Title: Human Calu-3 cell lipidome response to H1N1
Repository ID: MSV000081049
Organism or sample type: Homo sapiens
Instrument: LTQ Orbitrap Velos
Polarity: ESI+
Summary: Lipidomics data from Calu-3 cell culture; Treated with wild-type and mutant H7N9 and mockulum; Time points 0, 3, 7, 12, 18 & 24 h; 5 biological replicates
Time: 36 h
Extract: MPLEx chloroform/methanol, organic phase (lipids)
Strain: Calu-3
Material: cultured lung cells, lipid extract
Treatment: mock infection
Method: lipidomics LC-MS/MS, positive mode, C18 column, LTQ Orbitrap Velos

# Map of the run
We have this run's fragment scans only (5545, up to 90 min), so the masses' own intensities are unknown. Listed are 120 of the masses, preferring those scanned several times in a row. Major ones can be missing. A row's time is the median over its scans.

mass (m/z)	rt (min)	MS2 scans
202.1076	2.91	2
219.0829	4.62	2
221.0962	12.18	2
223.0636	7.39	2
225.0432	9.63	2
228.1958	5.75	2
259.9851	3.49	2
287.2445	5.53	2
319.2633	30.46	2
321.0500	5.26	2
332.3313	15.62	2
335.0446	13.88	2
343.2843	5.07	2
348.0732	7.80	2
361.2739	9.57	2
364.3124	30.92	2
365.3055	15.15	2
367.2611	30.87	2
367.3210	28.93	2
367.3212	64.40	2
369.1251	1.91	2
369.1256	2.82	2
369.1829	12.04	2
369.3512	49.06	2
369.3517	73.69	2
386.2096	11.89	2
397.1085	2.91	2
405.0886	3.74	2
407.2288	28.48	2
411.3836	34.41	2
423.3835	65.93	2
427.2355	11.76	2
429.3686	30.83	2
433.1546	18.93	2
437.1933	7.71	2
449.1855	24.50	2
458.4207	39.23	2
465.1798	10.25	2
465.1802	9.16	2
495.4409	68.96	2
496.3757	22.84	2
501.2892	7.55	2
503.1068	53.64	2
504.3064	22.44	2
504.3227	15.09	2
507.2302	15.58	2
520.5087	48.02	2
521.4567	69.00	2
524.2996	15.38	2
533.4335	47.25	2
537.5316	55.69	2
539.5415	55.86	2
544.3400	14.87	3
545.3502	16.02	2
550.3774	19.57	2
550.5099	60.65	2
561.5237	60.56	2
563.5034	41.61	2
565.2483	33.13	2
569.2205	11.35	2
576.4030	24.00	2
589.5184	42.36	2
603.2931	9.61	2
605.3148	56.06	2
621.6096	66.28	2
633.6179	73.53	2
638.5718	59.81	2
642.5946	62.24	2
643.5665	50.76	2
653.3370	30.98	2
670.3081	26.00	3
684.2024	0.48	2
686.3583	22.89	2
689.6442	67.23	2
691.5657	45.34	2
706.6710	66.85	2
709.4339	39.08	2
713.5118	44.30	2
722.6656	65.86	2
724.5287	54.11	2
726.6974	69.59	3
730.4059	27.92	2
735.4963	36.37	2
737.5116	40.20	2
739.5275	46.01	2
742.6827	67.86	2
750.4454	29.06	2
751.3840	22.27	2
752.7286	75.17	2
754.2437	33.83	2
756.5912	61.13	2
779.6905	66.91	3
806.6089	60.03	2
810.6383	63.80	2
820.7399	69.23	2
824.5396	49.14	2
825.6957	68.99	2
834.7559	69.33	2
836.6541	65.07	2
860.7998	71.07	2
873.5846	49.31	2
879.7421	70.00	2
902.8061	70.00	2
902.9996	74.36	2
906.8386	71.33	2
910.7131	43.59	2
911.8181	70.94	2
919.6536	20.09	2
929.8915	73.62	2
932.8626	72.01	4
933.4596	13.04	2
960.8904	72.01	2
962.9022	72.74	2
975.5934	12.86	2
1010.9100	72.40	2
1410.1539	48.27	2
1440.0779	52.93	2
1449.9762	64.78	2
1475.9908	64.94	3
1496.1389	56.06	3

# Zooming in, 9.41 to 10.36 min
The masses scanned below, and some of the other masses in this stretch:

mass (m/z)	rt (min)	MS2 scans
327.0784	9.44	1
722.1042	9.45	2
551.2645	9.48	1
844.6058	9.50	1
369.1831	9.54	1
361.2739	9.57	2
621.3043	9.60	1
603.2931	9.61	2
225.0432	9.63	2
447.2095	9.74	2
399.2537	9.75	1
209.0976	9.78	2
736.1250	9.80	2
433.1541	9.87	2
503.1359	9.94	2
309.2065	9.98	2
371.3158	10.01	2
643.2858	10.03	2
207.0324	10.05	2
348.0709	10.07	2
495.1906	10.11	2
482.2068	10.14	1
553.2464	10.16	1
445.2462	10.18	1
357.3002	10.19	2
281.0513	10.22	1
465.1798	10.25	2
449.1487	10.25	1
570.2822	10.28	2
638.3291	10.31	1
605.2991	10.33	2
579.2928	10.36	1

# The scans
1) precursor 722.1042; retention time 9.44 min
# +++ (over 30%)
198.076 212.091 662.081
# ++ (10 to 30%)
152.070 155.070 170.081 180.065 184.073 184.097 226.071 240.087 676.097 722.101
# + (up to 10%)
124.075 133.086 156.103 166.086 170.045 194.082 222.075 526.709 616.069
Precursor loses CH2O2 to 676.097, C2H4O2 to 662.081. Ranked ion formulas (unconfirmed): C26H28NO23+, score 0.66. If right, neutral C26H27NO23, [M+H]+. Assuming C26H28NO23+: fragment formulas: 676.097 C25H26NO21+, 662.081 C24H24NO21+, 240.087 C11H14NO5+, 226.071 C10H12NO5+, 222.075 C11H12NO4+, 212.091 C10H14NO4+, 198.076 C9H12NO4+, 184.097 C9H14NO3+, 180.065 C9H10NO3+, 170.081 C8H12NO3+, 155.070 C8H11O3+, 152.070 C8H10NO2+, 133.086 C6H13O3+.

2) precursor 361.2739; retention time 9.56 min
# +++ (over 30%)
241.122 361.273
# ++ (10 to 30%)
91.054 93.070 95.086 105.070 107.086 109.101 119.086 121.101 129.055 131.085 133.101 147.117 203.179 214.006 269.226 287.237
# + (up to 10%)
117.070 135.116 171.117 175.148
The ion is C23H37O3+. Estimated probability 1.00.
Fragment ions:
- m/z 91.054 C7H7+
- m/z 93.070 C7H9+
- m/z 95.086 C7H11+
- m/z 105.070 C8H9+
- m/z 107.086 C8H11+
- m/z 109.101 C8H13+
- m/z 117.070 C9H9+
- m/z 119.086 C9H11+
- m/z 121.101 C9H13+
- m/z 129.055 C6H9O3+
- m/z 131.085 C10H11+
- m/z 133.101 C10H13+
- m/z 135.116 C10H15+
- m/z 147.117 C11H15+
- m/z 171.117 C13H15+
- m/z 175.148 C13H19+
- m/z 203.179 C15H23+
- m/z 269.226 C20H29+ (loss of C3H8O3)
- m/z 287.237 C20H31O+ (loss of C3H6O2)
- m/z 361.273 precursor

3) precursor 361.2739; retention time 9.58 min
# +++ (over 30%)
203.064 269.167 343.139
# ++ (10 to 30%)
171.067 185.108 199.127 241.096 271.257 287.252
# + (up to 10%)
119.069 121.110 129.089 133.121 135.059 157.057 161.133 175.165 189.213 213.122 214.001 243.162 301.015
Best ion formula, uncertain: C23H37O3+. Much of the strong signal is not assigned to this ion.

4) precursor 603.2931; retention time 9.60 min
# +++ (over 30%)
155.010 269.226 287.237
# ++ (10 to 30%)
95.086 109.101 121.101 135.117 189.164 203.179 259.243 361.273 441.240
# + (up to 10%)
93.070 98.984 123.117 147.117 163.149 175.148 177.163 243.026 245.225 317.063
Best ion formula, uncertain: C29H48O11P+. Estimated probability 0.69.
Fragment ions:
- m/z 93.070 C7H9+
- m/z 95.086 C7H11+
- m/z 98.984 H4O4P+
- m/z 109.101 C8H13+
- m/z 121.101 C9H13+
- m/z 123.117 C9H15+
- m/z 135.117 C10H15+
- m/z 147.117 C11H15+
- m/z 155.010 C3H8O5P+
- m/z 163.149 C12H19+
- m/z 175.148 C13H19+
- m/z 189.164 C14H21+
- m/z 203.179 C15H23+
- m/z 243.026 C6H12O8P+
- m/z 259.243 C19H31+
- m/z 269.226 C20H29+
- m/z 287.237 C20H31O+
- m/z 317.063 C9H18O10P+
- m/z 361.273 C23H37O3+
- m/z 441.240 C23H38O6P+

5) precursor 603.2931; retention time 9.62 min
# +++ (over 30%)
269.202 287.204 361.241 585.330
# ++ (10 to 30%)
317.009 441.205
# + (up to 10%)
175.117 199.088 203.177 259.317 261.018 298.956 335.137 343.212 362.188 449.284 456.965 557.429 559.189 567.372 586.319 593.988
Best ion formula, uncertain: C29H48O11P+. A better scan would help confirm this.

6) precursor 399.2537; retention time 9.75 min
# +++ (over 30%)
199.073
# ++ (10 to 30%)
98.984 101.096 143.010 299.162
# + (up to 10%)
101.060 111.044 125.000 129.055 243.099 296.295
By mass alone: 129.055 C6H9O3+, 111.044 C6H7O2+, 101.096 C6H13O+.

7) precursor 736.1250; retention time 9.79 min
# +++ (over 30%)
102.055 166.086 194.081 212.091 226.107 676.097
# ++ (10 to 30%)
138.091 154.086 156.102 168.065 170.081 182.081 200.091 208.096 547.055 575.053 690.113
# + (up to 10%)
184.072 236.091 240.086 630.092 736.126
By mass alone: 170.081 C8H12NO3+, 168.065 C8H10NO3+, 156.102 C8H14NO2+, 154.086 C8H12NO2+, 138.091 C8H12NO+, 102.055 C4H8NO2+.

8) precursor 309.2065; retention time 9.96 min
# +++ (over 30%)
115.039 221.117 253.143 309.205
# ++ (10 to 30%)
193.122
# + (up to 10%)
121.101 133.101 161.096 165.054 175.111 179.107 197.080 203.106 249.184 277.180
The ion is C18H29O4+. Estimated probability 0.99.
Fragment ions:
- m/z 115.039 C5H7O3+
- m/z 133.101 C10H13+
- m/z 165.054 C9H9O3+
- m/z 175.111 C12H15O+
- m/z 193.122 C12H17O2+
- m/z 197.080 C10H13O4+
- m/z 221.117 C13H17O3+ (loss of C5H12O)
- m/z 253.143 C14H21O4+ (loss of C4H8)
- m/z 277.180 C17H25O3+ (loss of CH4O)
- m/z 309.205 precursor

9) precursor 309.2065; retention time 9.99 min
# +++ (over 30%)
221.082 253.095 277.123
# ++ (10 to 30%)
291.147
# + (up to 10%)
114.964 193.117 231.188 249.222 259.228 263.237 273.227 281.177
The ion is C18H29O4+. A better scan would help confirm this. Much of the strong signal is not assigned to this ion.

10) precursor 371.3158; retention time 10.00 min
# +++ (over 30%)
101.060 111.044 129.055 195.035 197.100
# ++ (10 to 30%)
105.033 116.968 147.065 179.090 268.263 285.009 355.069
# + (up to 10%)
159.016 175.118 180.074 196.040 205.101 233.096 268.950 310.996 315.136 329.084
C22H43O4+; most likely C22H42O4 as [M+H]+. No structure assigned.

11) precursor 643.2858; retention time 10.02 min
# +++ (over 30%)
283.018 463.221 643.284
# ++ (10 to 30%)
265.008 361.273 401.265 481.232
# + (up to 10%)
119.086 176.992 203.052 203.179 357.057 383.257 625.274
A weak lead: LPI 20:4, C29H49O12P, [M+Na]+. Estimated probability 0.56.
Fragment ions:
- m/z 176.992 C3H7NaO5P+
- m/z 203.052 C6H12NaO6+
- m/z 265.008 C6H11NaO8P+
- m/z 283.018 C6H13NaO9P+
- m/z 361.273 C23H37O3+
- m/z 463.221 C23H37NaO6P+
- m/z 481.232 C23H39NaO7P+
- m/z 625.274 C29H47NaO11P+ (loss of H2O)
- m/z 643.284 precursor

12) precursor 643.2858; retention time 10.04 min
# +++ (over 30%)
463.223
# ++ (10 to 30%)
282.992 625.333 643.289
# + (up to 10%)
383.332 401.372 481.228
A weak lead: LPI 20:4, C29H49O12P, [M+Na]+. A better scan would help confirm this. Estimated probability 0.53.
Fragment ions:
- m/z 463.223 C23H37NaO6P+
- m/z 643.289 precursor

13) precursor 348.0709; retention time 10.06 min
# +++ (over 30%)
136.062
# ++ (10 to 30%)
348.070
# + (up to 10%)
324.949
[M+H]+ of C10H14N5O7P; a weak lead is adenosine 5'-monophosphate, Nc1ncnc2c1ncn2C1OC(COP(=O)(O)O)C(O)C1O or something close to it. Estimated probability 0.61.
Fragment ions:
- m/z 136.062 C5H6N5+
- m/z 348.070 precursor
Candidates for C10H14N5O7P [M+H]+, with the chance of each:
- adenosine 5'-monophosphate, Nc1ncnc2c1ncn2C1OC(COP(=O)(O)O)C(O)C1O: 0.41
- 2'-Adenylic acid, Nc1ncnc2c1ncn2C1OC(CO)C(O)C1OP(=O)(O)O: 0.12
- 3'-AMP, Nc1ncnc2c1ncn2C1OC(CO)C(OP(=O)(O)O)C1O: 0.10
- Alpha-adenosine monophosphate, Nc1ncnc2ncn(C3OC(COP(=O)(O)O)C(O)C3O)c12: 0.03
- not listed: 0.34

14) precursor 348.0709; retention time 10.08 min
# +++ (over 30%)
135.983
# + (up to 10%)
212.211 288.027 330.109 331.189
[M+H]+ of C10H14N5O7P; a weak lead is adenosine 5'-monophosphate, Nc1ncnc2c1ncn2C1OC(COP(=O)(O)O)C(O)C1O or something close to it. A better scan would help confirm this. Estimated probability 0.57.
Candidates for C10H14N5O7P [M+H]+, with the chance of each:
- adenosine 5'-monophosphate, Nc1ncnc2c1ncn2C1OC(COP(=O)(O)O)C(O)C1O: 0.33
- 2'-Adenylic acid, Nc1ncnc2c1ncn2C1OC(CO)C(O)C1OP(=O)(O)O: 0.10
- 3'-AMP, Nc1ncnc2c1ncn2C1OC(CO)C(OP(=O)(O)O)C1O: 0.08
- Alpha-adenosine monophosphate, Nc1ncnc2ncn(C3OC(COP(=O)(O)O)C(O)C3O)c12: 0.03
- not listed: 0.46

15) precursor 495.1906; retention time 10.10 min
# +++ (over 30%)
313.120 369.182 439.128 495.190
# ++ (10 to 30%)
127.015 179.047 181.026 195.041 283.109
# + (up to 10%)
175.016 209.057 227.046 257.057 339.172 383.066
Precursor loses C4H8 to 439.128. Ranked ion formulas (unconfirmed): C21H37O9P2+, score 0.84. If right, neutral C21H36O9P2, [M+H]+. Assuming C21H37O9P2+: assigned product ions: 439.128 C17H29O9P2+, 383.066 C13H21O9P2+, 369.182 C19H30O5P+, 313.120 C15H22O5P+, 283.109 C14H20O4P+, 227.046 C10H12O4P+, 209.057 C7H14O5P+, 195.041 C6H12O5P+, 181.026 C5H10O5P+, 179.047 C6H12O4P+, 127.015 C2H8O4P+.

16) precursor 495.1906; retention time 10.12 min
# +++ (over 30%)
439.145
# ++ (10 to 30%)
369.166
Ranked ion formulas (unconfirmed): C21H37O9P2+, score 0.58. If right, neutral C21H36O9P2, [M+H]+.

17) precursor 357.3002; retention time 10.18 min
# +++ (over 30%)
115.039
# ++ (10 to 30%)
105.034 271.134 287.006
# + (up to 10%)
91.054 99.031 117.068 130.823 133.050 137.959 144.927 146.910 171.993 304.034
By mass alone: 133.050 C5H9O4+, 115.039 C5H7O3+, 91.054 C7H7+. Ranked ion formulas (unconfirmed): C21H41O4+, score 0.43.

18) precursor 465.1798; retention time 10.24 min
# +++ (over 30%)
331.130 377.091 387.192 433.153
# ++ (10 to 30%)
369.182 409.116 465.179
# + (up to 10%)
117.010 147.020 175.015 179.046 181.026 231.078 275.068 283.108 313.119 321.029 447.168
Precursor loses CH4O to 433.153, C4H8 to 409.116. Ranked ion formulas (unconfirmed): C20H35O8P2+, score 0.60. If right, neutral C20H34O8P2, [M+H]+. Assuming C20H35O8P2+: peaks explained: 447.168 C20H33O7P2+, 433.153 C19H31O7P2+, 409.116 C16H27O8P2+, 377.091 C15H23O7P2+, 369.182 C19H30O5P+, 321.029 C11H15O7P2+, 313.119 C15H22O5P+, 181.026 C5H10O5P+.

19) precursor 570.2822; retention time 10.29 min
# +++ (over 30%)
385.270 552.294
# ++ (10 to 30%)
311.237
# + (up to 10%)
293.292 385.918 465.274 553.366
The ion is C28H45NO9P+. A better scan would help confirm this. Much of the strong signal is not assigned to this ion.

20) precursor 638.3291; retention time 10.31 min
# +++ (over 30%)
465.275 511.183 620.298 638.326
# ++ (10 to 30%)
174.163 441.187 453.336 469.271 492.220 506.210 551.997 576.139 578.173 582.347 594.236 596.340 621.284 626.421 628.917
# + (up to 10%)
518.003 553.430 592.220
Ranked ion formulas (unconfirmed): C29H53NO12P+, score 0.22.

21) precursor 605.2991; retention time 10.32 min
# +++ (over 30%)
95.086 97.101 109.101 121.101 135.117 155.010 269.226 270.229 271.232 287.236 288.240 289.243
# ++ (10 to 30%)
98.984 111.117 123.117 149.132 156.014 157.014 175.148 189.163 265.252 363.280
By mass alone: 149.132 C11H17+, 135.117 C10H15+, 123.117 C9H15+, 121.101 C9H13+, 111.117 C8H15+, 109.101 C8H13+, 97.101 C7H13+, 95.086 C7H11+.

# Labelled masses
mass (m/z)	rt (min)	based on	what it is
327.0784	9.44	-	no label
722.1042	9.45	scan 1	no label
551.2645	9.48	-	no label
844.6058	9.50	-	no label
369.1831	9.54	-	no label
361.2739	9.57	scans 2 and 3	C23H37O3+
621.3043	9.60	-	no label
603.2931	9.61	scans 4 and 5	tentatively C29H48O11P+
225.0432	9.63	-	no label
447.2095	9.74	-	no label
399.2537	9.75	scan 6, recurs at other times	no label (perhaps background, or a peak's tail)
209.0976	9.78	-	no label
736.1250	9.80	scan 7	no label
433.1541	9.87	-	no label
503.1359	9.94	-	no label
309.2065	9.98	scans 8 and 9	C18H29O4+
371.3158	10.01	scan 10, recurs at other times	probably C22H42O4 [M+H]+ (perhaps background, or a peak's tail)
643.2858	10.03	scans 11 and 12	tentatively LPI 20:4, C29H49O12P [M+Na]+
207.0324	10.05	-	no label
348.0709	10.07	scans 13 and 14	tentatively adenosine 5'-monophosphate or an isomer, C10H14N5O7P [M+H]+
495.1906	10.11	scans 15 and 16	no label
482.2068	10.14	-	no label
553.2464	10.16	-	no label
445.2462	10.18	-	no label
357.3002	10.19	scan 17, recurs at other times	no label (perhaps background, or a peak's tail)
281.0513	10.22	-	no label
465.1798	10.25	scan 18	no label
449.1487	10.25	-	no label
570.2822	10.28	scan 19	probably C28H45NO9P+ (the spectrum may be mixed)
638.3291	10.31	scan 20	no label
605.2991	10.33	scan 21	no label
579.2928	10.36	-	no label